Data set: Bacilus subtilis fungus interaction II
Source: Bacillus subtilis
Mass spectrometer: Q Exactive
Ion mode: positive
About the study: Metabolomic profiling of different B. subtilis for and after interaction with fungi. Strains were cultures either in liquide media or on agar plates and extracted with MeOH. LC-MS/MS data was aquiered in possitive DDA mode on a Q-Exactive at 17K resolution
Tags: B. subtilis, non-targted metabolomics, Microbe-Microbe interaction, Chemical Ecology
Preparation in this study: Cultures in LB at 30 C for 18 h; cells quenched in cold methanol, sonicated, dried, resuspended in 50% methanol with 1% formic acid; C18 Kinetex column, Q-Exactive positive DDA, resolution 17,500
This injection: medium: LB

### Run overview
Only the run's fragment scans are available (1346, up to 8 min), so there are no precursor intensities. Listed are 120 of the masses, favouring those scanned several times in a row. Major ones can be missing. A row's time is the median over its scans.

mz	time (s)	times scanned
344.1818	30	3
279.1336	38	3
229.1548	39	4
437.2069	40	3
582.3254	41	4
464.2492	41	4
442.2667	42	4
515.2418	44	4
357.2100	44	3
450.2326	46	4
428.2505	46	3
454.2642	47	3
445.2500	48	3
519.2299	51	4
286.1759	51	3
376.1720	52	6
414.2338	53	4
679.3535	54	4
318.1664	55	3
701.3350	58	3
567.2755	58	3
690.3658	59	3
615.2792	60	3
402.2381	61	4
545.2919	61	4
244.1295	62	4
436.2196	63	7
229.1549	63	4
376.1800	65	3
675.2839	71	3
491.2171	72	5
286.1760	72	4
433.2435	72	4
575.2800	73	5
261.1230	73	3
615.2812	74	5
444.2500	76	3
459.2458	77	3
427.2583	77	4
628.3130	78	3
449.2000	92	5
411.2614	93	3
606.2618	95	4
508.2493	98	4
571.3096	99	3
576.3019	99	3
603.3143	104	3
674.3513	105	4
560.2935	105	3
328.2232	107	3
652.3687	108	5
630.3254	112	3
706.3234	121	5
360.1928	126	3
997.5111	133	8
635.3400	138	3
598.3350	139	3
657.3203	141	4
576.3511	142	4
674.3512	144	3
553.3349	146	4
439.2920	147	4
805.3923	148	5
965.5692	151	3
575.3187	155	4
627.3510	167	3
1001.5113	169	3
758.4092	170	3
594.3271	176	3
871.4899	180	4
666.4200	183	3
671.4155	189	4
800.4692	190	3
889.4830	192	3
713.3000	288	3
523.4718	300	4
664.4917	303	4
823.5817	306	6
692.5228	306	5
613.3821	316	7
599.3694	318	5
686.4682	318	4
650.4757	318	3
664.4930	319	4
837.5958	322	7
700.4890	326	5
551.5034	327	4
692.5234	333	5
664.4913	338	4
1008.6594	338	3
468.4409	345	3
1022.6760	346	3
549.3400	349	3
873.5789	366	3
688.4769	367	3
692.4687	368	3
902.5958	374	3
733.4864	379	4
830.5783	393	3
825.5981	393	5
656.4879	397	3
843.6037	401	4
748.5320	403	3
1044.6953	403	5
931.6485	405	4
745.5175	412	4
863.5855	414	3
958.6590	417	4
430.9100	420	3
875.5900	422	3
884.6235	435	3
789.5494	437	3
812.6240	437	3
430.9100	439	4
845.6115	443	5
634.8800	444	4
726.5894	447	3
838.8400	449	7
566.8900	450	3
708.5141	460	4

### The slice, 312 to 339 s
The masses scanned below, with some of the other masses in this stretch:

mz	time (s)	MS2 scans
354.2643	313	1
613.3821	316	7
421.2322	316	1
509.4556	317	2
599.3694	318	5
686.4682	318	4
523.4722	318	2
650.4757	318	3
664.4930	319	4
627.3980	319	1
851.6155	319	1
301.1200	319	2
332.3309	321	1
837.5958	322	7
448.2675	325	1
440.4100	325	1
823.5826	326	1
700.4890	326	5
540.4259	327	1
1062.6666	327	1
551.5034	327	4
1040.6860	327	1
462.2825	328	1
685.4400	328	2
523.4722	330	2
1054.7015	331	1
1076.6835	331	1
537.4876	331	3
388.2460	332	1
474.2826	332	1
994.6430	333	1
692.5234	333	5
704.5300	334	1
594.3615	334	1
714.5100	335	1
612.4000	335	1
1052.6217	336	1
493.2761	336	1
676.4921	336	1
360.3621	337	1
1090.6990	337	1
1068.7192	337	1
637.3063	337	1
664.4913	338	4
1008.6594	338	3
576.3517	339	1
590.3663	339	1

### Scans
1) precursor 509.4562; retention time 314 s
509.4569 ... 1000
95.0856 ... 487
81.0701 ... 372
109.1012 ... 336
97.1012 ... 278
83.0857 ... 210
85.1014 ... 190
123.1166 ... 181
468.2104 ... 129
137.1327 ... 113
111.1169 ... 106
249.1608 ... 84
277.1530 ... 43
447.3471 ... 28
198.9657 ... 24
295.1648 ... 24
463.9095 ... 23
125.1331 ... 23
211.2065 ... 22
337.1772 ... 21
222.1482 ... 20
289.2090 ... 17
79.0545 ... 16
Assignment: Tentative composition C32H61O4+. May be an in-source fragment. Confidence 0.81.
Fragment ions: 81.0701 = C6H9+ | 83.0857 = C6H11+ | 85.1014 = C6H13+ | 95.0856 = C7H11+ | 97.1012 = C7H13+ | 109.1012 = C8H13+ | 111.1169 = C8H15+ | 123.1166 = C9H15+ | 125.1331 = C9H17+ | 137.1327 = C10H17+ | 211.2065 = C14H27O+ | 509.4569 = C32H61O4+ (precursor)

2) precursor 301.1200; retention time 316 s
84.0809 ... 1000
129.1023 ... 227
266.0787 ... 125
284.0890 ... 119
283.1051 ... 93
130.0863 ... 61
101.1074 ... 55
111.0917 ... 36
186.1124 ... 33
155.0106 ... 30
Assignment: Low-mass fragments fit 101.1074 C5H13N2+, 84.0809 C5H10N+. Possible markers: 84.0809 (lysine or pipecolate immonium).

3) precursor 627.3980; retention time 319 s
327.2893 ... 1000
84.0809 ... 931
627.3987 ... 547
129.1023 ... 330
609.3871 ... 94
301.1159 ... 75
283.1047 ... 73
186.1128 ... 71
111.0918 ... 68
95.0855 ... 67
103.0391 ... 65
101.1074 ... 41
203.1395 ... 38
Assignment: Low-mass fragments fit 111.0918 C6H11N2+, 103.0391 C4H7O3+, 95.0855 C7H11+, 84.0809 C5H10N+. Possible markers: 84.0809 (lysine or pipecolate immonium). Candidate ion formulas, none certain: C29H60N2O10P+, score 0.45; C31H55N4O9+, score 0.33; C34H56N2NaO7+, score 0.13.

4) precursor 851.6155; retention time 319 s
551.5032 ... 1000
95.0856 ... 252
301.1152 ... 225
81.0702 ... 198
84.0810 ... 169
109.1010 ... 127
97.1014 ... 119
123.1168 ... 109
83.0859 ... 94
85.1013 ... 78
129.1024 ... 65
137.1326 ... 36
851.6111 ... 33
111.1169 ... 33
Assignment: C44H88N2O11P+; most likely C44H87N2O11P as [M+H]+. No structure assigned. Confidence 0.91. Likely class: Glycerophospholipids.
Fragment ions: 81.0702 = C6H9+ | 83.0859 = C6H11+ | 84.0810 = C5H10N+ | 85.1013 = C6H13+ | 95.0856 = C7H11+ | 97.1014 = C7H13+ | 109.1010 = C8H13+ | 123.1168 = C9H15+ | 129.1024 = C6H13N2O+ | 551.5032 = C35H67O4+ | 851.6111 = C44H88N2O11P+ (precursor)
Chance of each structure for C44H87N2O11P [M+H]+: CCC(C)CCCCCCCCCCCCC(=O)OCC(COP(=O)(O)OCC(O)COC(=O)C(N)CCCCN)OC(=O)CCCCCCCCCCC(C)CC 0.29 | CCCCCCCCCCCCCCCC(=O)OCC(COP(=O)(O)OCC(O)COC(=O)C(N)CCCCN)OC(=O)CCCCCCCCCCCCCCC 0.17 | CCCCCCCCCCCCCCCCC(=O)OCC(COP(=O)(O)OCC(O)COC(=O)C(N)CCCCN)OC(=O)CCCCCCCCCCCCCC 0.13 | other 0.41

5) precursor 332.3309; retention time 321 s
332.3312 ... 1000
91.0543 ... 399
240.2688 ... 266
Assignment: [M]+ of C23H42N: Benzyl-dimethyl-tetradecylammonium, CCCCCCCCCCCCCC[N+](C)(C)Cc1ccccc1, or an isomer much like it. Confidence 0.97. Likely class: Benzene and substituted derivatives.
Fragment ions: 91.0543 = C7H7+ | 240.2688 = C16H34N+ loss of C7H8 | 332.3312 = C23H42N+ (precursor)

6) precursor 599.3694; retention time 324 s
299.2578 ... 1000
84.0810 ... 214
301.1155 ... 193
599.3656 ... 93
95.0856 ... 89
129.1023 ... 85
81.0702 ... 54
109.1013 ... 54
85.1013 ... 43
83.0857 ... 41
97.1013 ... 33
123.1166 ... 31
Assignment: Low-mass fragments fit 109.1013 C8H13+, 95.0856 C7H11+, 84.0810 C5H10N+, 81.0702 C6H9+. Possible markers: 84.0810 (lysine or pipecolate immonium). Candidate ion formulas, none certain: C34H51N2O7+, score 0.49.

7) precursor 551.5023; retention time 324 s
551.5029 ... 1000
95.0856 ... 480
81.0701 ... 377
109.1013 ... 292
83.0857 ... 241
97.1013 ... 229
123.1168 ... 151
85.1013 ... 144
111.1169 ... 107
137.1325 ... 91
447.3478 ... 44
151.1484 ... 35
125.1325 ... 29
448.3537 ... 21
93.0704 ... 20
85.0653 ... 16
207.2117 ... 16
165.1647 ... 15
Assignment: Tentative composition C35H67O4+. Confidence 0.70. Likely class: Glycerolipids.
Fragment ions: 81.0701 = C6H9+ | 83.0857 = C6H11+ | 85.1013 = C6H13+ | 93.0704 = C7H9+ | 95.0856 = C7H11+ | 97.1013 = C7H13+ | 109.1013 = C8H13+ | 111.1169 = C8H15+ | 123.1168 = C9H15+ | 125.1325 = C9H17+ | 137.1325 = C10H17+ | 151.1484 = C11H19+ | 551.5029 = C35H67O4+ (precursor)

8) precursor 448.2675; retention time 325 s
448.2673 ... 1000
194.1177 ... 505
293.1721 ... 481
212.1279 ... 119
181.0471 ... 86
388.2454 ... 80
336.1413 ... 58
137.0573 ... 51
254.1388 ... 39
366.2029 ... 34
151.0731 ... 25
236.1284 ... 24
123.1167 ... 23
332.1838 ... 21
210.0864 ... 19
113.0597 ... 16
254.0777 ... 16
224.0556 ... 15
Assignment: Tentative composition C23H39NNaO6+. A better scan would help confirm this. Confidence 0.76.
Fragment ions: 123.1167 = C9H15+ | 137.0573 = C6H10NaO2+ | 151.0731 = C7H12NaO2+ | 181.0471 = C7H10NaO4+ | 194.1177 = C11H16NO2+ | 212.1279 = C11H18NO3+ | 236.1284 = C13H18NO3+ | 254.1388 = C13H20NO4+ | 293.1721 = C15H26NaO4+ | 332.1838 = C17H27NNaO4+ | 336.1413 = C15H23NNaO6+ | 388.2454 = C21H35NNaO4+ loss of C2H4O2 | 448.2673 = C23H39NNaO6+ (precursor)

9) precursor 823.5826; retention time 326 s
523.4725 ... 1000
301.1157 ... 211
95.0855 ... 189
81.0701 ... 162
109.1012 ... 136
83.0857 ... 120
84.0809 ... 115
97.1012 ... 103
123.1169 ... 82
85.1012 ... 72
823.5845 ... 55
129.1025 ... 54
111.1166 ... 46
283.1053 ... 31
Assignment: [M+H]+ of C42H83N2O11P; a weak lead is CCCCCCCCCCCCCCC(=O)OCC(COP(=O)(O)OCC(O)COC(=O)C(N)CCCCN)OC(=O)CCCCCCCCCCCCCC or something close to it. Confidence 0.52. Likely class: Glycerophospholipids.
Fragment ions: 81.0701 = C6H9+ | 83.0857 = C6H11+ | 84.0809 = C5H10N+ | 85.1012 = C6H13+ | 95.0855 = C7H11+ | 97.1012 = C7H13+ | 109.1012 = C8H13+ | 111.1166 = C8H15+ | 123.1169 = C9H15+ | 129.1025 = C6H13N2O+ | 523.4725 = C33H63O4+ | 823.5845 = C42H84N2O11P+ (precursor)
Chance of each structure for C42H83N2O11P [M+H]+: CCCCCCCCCCCCCCC(=O)OCC(COP(=O)(O)OCC(O)COC(=O)C(N)CCCCN)OC(=O)CCCCCCCCCCCCCC 0.32 | CC(C)CCCCCCCCCCCC(=O)OCC(COP(=O)(O)OCC(O)COC(=O)C(N)CCCCN)OC(=O)CCCCCCCCCCCC(C)C (in silico) 0.06 | other 0.62

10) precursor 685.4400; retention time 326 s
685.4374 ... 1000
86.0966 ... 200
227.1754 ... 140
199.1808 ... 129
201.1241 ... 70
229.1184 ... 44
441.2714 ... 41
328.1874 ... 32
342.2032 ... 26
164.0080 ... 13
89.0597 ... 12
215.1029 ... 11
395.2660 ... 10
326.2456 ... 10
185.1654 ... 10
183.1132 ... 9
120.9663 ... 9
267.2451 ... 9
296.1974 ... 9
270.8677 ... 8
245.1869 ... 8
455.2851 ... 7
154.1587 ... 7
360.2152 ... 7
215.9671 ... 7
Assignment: Low-mass fragments fit 89.0597 C4H9O2+, 86.0966 C5H12N+. Possible markers: 86.0966 (leucine or isoleucine immonium). Candidate ion formulas, none certain: C34H61N4O10+, score 0.09.

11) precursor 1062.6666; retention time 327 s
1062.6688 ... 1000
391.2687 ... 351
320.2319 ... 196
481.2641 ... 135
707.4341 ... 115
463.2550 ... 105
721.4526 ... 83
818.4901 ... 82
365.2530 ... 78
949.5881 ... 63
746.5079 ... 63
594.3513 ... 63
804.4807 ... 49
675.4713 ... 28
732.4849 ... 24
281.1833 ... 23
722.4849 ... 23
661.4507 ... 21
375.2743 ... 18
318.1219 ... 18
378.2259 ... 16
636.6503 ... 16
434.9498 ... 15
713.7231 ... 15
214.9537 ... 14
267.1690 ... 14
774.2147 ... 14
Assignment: [M+Na]+ of C52H93N7O14; a weak lead is CC(C)CCCCCCCCC(O)CC(=O)NC(CCC(=O)O)C(=O)NC(CC(C)C)C(=O)NC(CC(C)C)C(=O)NC(C(=O)NC(CC(=O)O)C(=O)NC(CC(C)C)C(=O)NC(CC(C)C)C(=O)O)C(C)C or something close to it. Confidence 0.50.
Fragment ions: 318.1219 = C17H17N3NaO2+ | 636.6503 = C39H82N5O+ | 1062.6688 = C52H93N7NaO14+ (precursor)

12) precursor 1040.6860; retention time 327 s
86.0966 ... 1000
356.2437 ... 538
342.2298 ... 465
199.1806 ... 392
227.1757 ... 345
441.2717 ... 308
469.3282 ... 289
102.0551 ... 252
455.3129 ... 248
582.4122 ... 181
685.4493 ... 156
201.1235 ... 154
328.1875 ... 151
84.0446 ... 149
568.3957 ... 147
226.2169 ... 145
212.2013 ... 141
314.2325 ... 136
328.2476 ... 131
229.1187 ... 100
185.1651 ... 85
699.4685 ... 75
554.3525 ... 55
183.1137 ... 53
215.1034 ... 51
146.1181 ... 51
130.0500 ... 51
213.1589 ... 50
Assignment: Comes out with scan 11, and together they fit one molecule, C52H93N7O14, as [M+Na]+ there and [M+H]+ here. The ion is then C52H94N7O14+.
Fragment ions: 84.0446 = C4H6NO+ | 86.0966 = C5H12N+ | 102.0551 = C4H8NO2+ | 130.0500 = C5H8NO3+ | 146.1181 = C7H16NO2+ | 183.1137 = C9H15N2O2+ | 185.1651 = C10H21N2O+ | 199.1806 = C11H23N2O+ | 201.1235 = C9H17N2O3+ | 212.2013 = C13H26NO+ | 226.2169 = C14H28NO+ | 227.1757 = C12H23N2O2+ | 314.2325 = C17H32NO4+

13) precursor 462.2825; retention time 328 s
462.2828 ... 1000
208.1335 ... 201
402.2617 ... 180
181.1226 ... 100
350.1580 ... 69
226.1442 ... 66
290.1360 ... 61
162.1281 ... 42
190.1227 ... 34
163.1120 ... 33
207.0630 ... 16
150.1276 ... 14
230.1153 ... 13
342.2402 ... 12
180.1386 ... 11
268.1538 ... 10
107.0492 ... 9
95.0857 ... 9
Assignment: Tentative composition C24H41NNaO6+. Confidence 0.62.
Fragment ions: 95.0857 = C7H11+ | 107.0492 = C7H7O+ | 150.1276 = C10H16N+ | 162.1281 = C11H16N+ | 163.1120 = C11H15O+ | 180.1386 = C11H18NO+ | 181.1226 = C11H17O2+ | 190.1227 = C12H16NO+ | 207.0630 = C9H12NaO4+ | 208.1335 = C12H18NO2+ | 226.1442 = C12H20NO3+ | 230.1153 = C12H17NNaO2+ | 268.1538 = C14H22NO4+ | 290.1360 = C14H21NNaO4+ | 342.2402 = C20H33NNaO2+ | 350.1580 = C16H25NNaO6+ | 402.2617 = C22H37NNaO4+ loss of C2H4O2 | 462.2828 = C24H41NNaO6+ (precursor)

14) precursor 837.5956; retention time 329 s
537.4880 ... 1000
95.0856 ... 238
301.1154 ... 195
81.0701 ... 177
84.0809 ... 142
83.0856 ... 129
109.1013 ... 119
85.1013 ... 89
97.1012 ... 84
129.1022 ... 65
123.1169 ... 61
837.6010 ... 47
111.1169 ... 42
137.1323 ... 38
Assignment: C43H86N2O11P+; most likely C43H85N2O11P as [M+H]+. No structure assigned. Confidence 0.82. Likely class: Glycerophospholipids.
Fragment ions: 81.0701 = C6H9+ | 83.0856 = C6H11+ | 84.0809 = C5H10N+ | 85.1013 = C6H13+ | 95.0856 = C7H11+ | 97.1012 = C7H13+ | 109.1013 = C8H13+ | 111.1169 = C8H15+ | 123.1169 = C9H15+ | 129.1022 = C6H13N2O+ | 537.4880 = C34H65O4+ | 837.6010 = C43H86N2O11P+ (precursor)
Chance of each structure for C43H85N2O11P [M+H]+: CCCCCCCCCCCCCCCC(=O)OC(COC(=O)CCCCCCCCCCCCCC)COP(=O)(O)OCC(O)COC(=O)C(N)CCCCN 0.17 | CCCCCCCCCCCCCCCC(=O)OCC(COP(=O)(O)OCC(O)COC(=O)C(N)CCCCN)OC(=O)CCCCCCCCCCCCCC (in silico) 0.06 | other 0.77

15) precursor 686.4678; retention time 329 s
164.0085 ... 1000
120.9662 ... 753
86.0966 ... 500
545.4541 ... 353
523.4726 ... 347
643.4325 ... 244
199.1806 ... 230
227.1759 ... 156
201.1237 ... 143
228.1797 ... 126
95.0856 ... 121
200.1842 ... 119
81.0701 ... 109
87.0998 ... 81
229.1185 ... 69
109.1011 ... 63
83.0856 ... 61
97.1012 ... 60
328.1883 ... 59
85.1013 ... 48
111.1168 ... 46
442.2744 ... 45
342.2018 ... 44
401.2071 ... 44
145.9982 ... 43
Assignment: Low-mass fragments fit 109.1011 C8H13+, 97.1012 C7H13+, 95.0856 C7H11+, 86.0966 C5H12N+, 83.0856 C6H11+, 81.0701 C6H9+. Possible markers: 86.0966 (leucine or isoleucine immonium).

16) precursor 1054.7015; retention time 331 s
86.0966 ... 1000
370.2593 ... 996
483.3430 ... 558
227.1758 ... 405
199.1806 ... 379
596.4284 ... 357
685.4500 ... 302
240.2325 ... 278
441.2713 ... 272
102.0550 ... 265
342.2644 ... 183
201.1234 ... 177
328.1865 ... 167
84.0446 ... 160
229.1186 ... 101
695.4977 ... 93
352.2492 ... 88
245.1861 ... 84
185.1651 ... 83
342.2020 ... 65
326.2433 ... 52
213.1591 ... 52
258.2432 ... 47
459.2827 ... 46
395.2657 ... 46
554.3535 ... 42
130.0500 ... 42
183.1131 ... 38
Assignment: [M+H]+ of C53H95N7O14; a weak lead is CCC(C)CCCCCCCCC(O)CC(=O)NC(CCC(=O)O)C(=O)NC(CC(C)C)C(=O)NC(CC(C)C)C(=O)NC(C(=O)NC(CC(=O)O)C(=O)NC(CC(C)C)C(=O)NC(CC(C)C)C(=O)O)C(C)C or something close to it. Confidence 0.52. Likely class: Carboxylic acids and derivatives.
Fragment ions: 84.0446 = C4H6NO+ | 86.0966 = C5H12N+ | 102.0550 = C4H8NO2+ | 130.0500 = C5H8NO3+ | 185.1651 = C10H21N2O+ | 199.1806 = C11H23N2O+ | 201.1234 = C9H17N2O3+ | 213.1591 = C11H21N2O2+ | 227.1758 = C12H23N2O2+ | 240.2325 = C15H30NO+ | 245.1861 = C12H25N2O3+ | 258.2432 = C15H32NO2+ | 326.2433 = C17H32N3O3+ | 328.1865 = C15H26N3O5+ | 342.2020 = C16H28N3O5+
Chance of each structure for C53H95N7O14 [M+H]+: CCC(C)CCCCCCCCC(O)CC(=O)NC(CCC(=O)O)C(=O)NC(CC(C)C)C(=O)NC(CC(C)C)C(=O)NC(C(=O)NC(CC(=O)O)C(=O)NC(CC(C)C)C(=O)NC(CC(C)C)C(=O)O)C(C)C 0.19 | CC(C)CCCCCCCCCC(O)CC(=O)NC(CCC(=O)O)C(=O)NC(CC(C)C)C(=O)NC(CC(C)C)C(=O)NC(C(=O)NC(CC(=O)O)C(=O)NC(CC(C)C)C(=O)NC(CC(C)C)C(=O)O)C(C)C 0.12 | Gageostatin B, CCC(C)CC(C)CCCCCC(O)CC(=O)NC(CCC(=O)O)C(=O)NC(CC(C)C)C(=O)NC(CC(C)C)C(=O)NC(C(=O)NC(CC(=O)O)C(=O)NC(CC(C)C)C(=O)NC(CC(C)C)C(=O)O)C(C)C 0.05 | other 0.64

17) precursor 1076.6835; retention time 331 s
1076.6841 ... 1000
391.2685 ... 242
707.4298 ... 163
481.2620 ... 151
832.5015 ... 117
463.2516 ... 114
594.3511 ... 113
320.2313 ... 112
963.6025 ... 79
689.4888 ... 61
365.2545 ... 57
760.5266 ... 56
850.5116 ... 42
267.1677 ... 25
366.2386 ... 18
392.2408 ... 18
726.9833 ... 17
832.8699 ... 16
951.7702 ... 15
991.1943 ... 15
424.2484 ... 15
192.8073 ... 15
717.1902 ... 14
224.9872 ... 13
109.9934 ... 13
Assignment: Appears at about the same time as scan 16, and together they fit one molecule, C53H95N7O14, as [M+H]+ there and [M+Na]+ here. That would make the ion C53H95N7NaO14+.

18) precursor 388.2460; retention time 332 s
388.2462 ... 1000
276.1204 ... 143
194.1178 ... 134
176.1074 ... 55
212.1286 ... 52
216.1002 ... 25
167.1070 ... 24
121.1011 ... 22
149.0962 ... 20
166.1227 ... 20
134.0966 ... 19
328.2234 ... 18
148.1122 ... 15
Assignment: Losses from the precursor: C2H4O2 to 328.2234. Low-mass fragments fit 148.1122 C10H14N+, 134.0966 C9H12N+, 121.1011 C9H13+. Candidate ion formulas, none certain: C21H35NNaO4+, score 0.08.

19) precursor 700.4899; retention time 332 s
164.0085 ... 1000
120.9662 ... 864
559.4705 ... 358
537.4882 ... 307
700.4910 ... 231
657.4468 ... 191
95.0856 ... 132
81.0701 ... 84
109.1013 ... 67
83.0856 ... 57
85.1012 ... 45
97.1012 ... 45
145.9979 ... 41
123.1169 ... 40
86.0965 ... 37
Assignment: C36H72NNaO8P+; most likely C36H72NO8P as [M+Na]+. No structure assigned. Confidence 0.88. Likely class: Glycerophospholipids.
Fragment ions: 81.0701 = C6H9+ | 83.0856 = C6H11+ | 85.1012 = C6H13+ | 95.0856 = C7H11+ | 97.1012 = C7H13+ | 109.1013 = C8H13+ | 123.1169 = C9H15+ | 145.9979 = C2H6NNaO3P+ | 164.0085 = C2H8NNaO4P+ | 559.4705 = C34H64NaO4+ | 657.4468 = C34H67NaO8P+ loss of C2H5N | 700.4910 = C36H72NNaO8P+ (precursor)

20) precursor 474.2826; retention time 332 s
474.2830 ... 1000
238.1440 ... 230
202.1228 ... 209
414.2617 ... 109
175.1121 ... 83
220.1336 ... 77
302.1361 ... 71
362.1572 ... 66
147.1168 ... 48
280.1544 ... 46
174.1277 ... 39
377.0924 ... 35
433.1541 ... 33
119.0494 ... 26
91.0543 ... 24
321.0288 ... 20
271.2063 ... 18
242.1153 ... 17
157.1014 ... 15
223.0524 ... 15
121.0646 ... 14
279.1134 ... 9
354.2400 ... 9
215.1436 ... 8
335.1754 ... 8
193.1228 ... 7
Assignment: C25H41NNaO6+; most likely C25H41NO6 as [M+Na]+. No structure assigned. Confidence 0.72.
Fragment ions: 91.0543 = C7H7+ | 119.0494 = C8H7O+ | 121.0646 = C8H9O+ | 147.1168 = C11H15+ | 157.1014 = C12H13+ | 174.1277 = C12H16N+ | 175.1121 = C12H15O+ | 202.1228 = C13H16NO+ | 220.1336 = C13H18NO2+ | 238.1440 = C13H20NO3+ | 242.1153 = C13H17NNaO2+ | 271.2063 = C19H27O+ | 280.1544 = C15H22NO4+ | 302.1361 = C15H21NNaO4+ | 362.1572 = C17H25NNaO6+ | 414.2617 = C23H37NNaO4+ loss of C2H4O2 | 474.2830 = C25H41NNaO6+ (precursor)

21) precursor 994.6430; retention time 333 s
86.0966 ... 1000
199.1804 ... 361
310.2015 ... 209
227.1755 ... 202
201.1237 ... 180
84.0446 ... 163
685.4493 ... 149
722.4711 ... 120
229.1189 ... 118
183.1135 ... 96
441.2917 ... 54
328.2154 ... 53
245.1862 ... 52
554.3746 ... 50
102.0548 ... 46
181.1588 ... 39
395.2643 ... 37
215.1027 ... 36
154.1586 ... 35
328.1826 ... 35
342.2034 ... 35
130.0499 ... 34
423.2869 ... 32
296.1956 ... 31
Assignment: C50H88N7O13+; most likely C50H87N7O13 as [M+H]+. No structure assigned. Confidence 0.94. Likely class: Peptidomimetics.
Fragment ions: 84.0446 = C4H6NO+ | 86.0966 = C5H12N+ | 102.0548 = C4H8NO2+ | 183.1135 = C9H15N2O2+ | 199.1804 = C11H23N2O+ | 201.1237 = C9H17N2O3+ | 227.1755 = C12H23N2O2+ | 245.1862 = C12H25N2O3+ | 554.3746 = C24H52N5O9+
Chance of each structure for C50H87N7O13 [M+H]+: CCCCCCCCCC1CC(=O)NC(CCC(=O)O)C(=O)NC(CC(C)C)C(=O)NC(CC(C)C)C(=O)NC(C(C)C)C(=O)NC(CC(=O)O)C(=O)NC(CC(C)C)C(=O)NC(CC(C)C)C(=O)O1 0.23 | Lipopeptide NO, CC(C)CCCCCCC1CC(=O)NC(CCC(=O)O)C(=O)NC(CC(C)C)C(=O)NC(CC(C)C)C(=O)NC(C(C)C)C(=O)NC(CC(=O)O)C(=O)NC(CC(C)C)C(=O)NC(CC(C)C)C(=O)O1 0.20 | other 0.57

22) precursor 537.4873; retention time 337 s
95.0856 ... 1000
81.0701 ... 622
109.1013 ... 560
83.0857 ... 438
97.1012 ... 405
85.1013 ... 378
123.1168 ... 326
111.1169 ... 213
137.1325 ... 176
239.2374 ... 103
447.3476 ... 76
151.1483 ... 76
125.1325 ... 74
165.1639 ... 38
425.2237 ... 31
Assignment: Candidate ion formulas, none certain: C34H65O4+, score 0.74. If C34H65O4+: peaks explained: 239.2374 C16H31O+, 151.1483 C11H19+, 137.1325 C10H17+, 125.1325 C9H17+, 123.1168 C9H15+, 111.1169 C8H15+, 109.1013 C8H13+, 97.1012 C7H13+, 95.0856 C7H11+, 85.1013 C6H13+, 83.0857 C6H11+, 81.0701 C6H9+.

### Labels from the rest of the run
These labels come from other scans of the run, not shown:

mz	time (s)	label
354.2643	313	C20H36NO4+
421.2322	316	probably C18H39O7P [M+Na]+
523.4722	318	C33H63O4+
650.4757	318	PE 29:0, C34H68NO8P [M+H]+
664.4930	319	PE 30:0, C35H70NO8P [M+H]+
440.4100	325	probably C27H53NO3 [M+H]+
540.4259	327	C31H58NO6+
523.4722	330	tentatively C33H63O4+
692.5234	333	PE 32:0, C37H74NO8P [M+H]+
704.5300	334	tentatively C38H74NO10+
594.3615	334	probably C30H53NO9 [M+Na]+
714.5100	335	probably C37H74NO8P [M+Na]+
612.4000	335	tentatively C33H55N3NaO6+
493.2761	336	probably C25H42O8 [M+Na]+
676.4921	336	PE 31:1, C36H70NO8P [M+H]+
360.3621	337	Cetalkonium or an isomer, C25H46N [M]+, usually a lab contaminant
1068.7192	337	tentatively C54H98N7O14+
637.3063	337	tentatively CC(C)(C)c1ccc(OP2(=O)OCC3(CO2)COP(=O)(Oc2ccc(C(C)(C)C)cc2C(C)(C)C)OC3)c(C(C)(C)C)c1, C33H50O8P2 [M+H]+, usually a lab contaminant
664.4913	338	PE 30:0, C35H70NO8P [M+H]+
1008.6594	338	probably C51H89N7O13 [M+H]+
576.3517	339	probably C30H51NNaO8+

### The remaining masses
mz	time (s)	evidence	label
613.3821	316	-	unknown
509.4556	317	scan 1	tentatively C32H61O4+
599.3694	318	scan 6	unknown
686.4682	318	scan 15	unknown
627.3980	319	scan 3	unknown
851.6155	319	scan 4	probably C44H87N2O11P [M+H]+
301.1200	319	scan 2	unknown
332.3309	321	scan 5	Benzyl-dimethyl-tetradecylammonium or an isomer, C23H42N [M]+, usually a lab contaminant
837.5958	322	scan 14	probably C43H85N2O11P [M+H]+
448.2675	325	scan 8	tentatively C23H39NNaO6+
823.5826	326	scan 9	tentatively CCCCCCCCCCCCCCC(=O)OCC(COP(=O)(O)OCC(O)COC(=O)C(N)CCCCN)OC(=O)CCCCCCCCCCCCCC or an isomer, C42H83N2O11P [M+H]+
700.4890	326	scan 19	probably C36H72NO8P [M+Na]+
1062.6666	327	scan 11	tentatively CC(C)CCCCCCCCC(O)CC(=O)NC(CCC(=O)O)C(=O)NC(CC(C)C)C(=O)NC(CC(C)C)C(=O)NC(C(=O)NC(CC(=O)O)C(=O)NC(CC(C)C)C(=O)NC(CC(C)C)C(=O)O)C(C)C or an isomer, C52H93N7O14 [M+Na]+
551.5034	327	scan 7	tentatively C35H67O4+
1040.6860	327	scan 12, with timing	probably [M+H]+ of the molecule that gives 1062.6666 (C52H93N7O14)
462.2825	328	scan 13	tentatively C24H41NNaO6+
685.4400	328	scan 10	unknown
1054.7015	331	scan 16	tentatively CCC(C)CCCCCCCCC(O)CC(=O)NC(CCC(=O)O)C(=O)NC(CC(C)C)C(=O)NC(CC(C)C)C(=O)NC(C(=O)NC(CC(=O)O)C(=O)NC(CC(C)C)C(=O)NC(CC(C)C)C(=O)O)C(C)C or an isomer, C53H95N7O14 [M+H]+
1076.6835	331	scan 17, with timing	probably [M+Na]+ of the molecule that gives 1054.7015 (C53H95N7O14)
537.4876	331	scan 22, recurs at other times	unknown (perhaps background, or a peak's tail)
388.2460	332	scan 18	unknown
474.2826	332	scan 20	probably C25H41NO6 [M+Na]+
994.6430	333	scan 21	probably C50H87N7O13 [M+H]+
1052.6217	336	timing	probably [M+2Na-H]+ of the molecule that gives 1008.6594 (C51H89N7O13)
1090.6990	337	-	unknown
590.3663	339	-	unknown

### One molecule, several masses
- At 327 s, 2 masses probably come from one molecule, tentatively CC(C)CCCCCCCCC(O)CC(=O)NC(CCC(=O)O)C(=O)NC(CC(C)C)C(=O)NC(CC(C)C)C(=O)NC(C(=O)NC(CC(=O)O)C(=O)NC(CC(C)C)C(=O)NC(CC(C)C)C(=O)O)C(C)C or an isomer (C52H93N7O14): 1062.6666 [M+Na]+ and 1040.6860 [M+H]+.
- At 331 s, 2 masses probably come from one molecule, tentatively CCC(C)CCCCCCCCC(O)CC(=O)NC(CCC(=O)O)C(=O)NC(CC(C)C)C(=O)NC(CC(C)C)C(=O)NC(C(=O)NC(CC(=O)O)C(=O)NC(CC(C)C)C(=O)NC(CC(C)C)C(=O)O)C(C)C or an isomer (C53H95N7O14): 1054.7015 [M+H]+ and 1076.6835 [M+Na]+.
- At 338 s, 2 masses probably come from one molecule, C51H89N7O13: 1008.6594 [M+H]+ and 1052.6217 [M+2Na-H]+.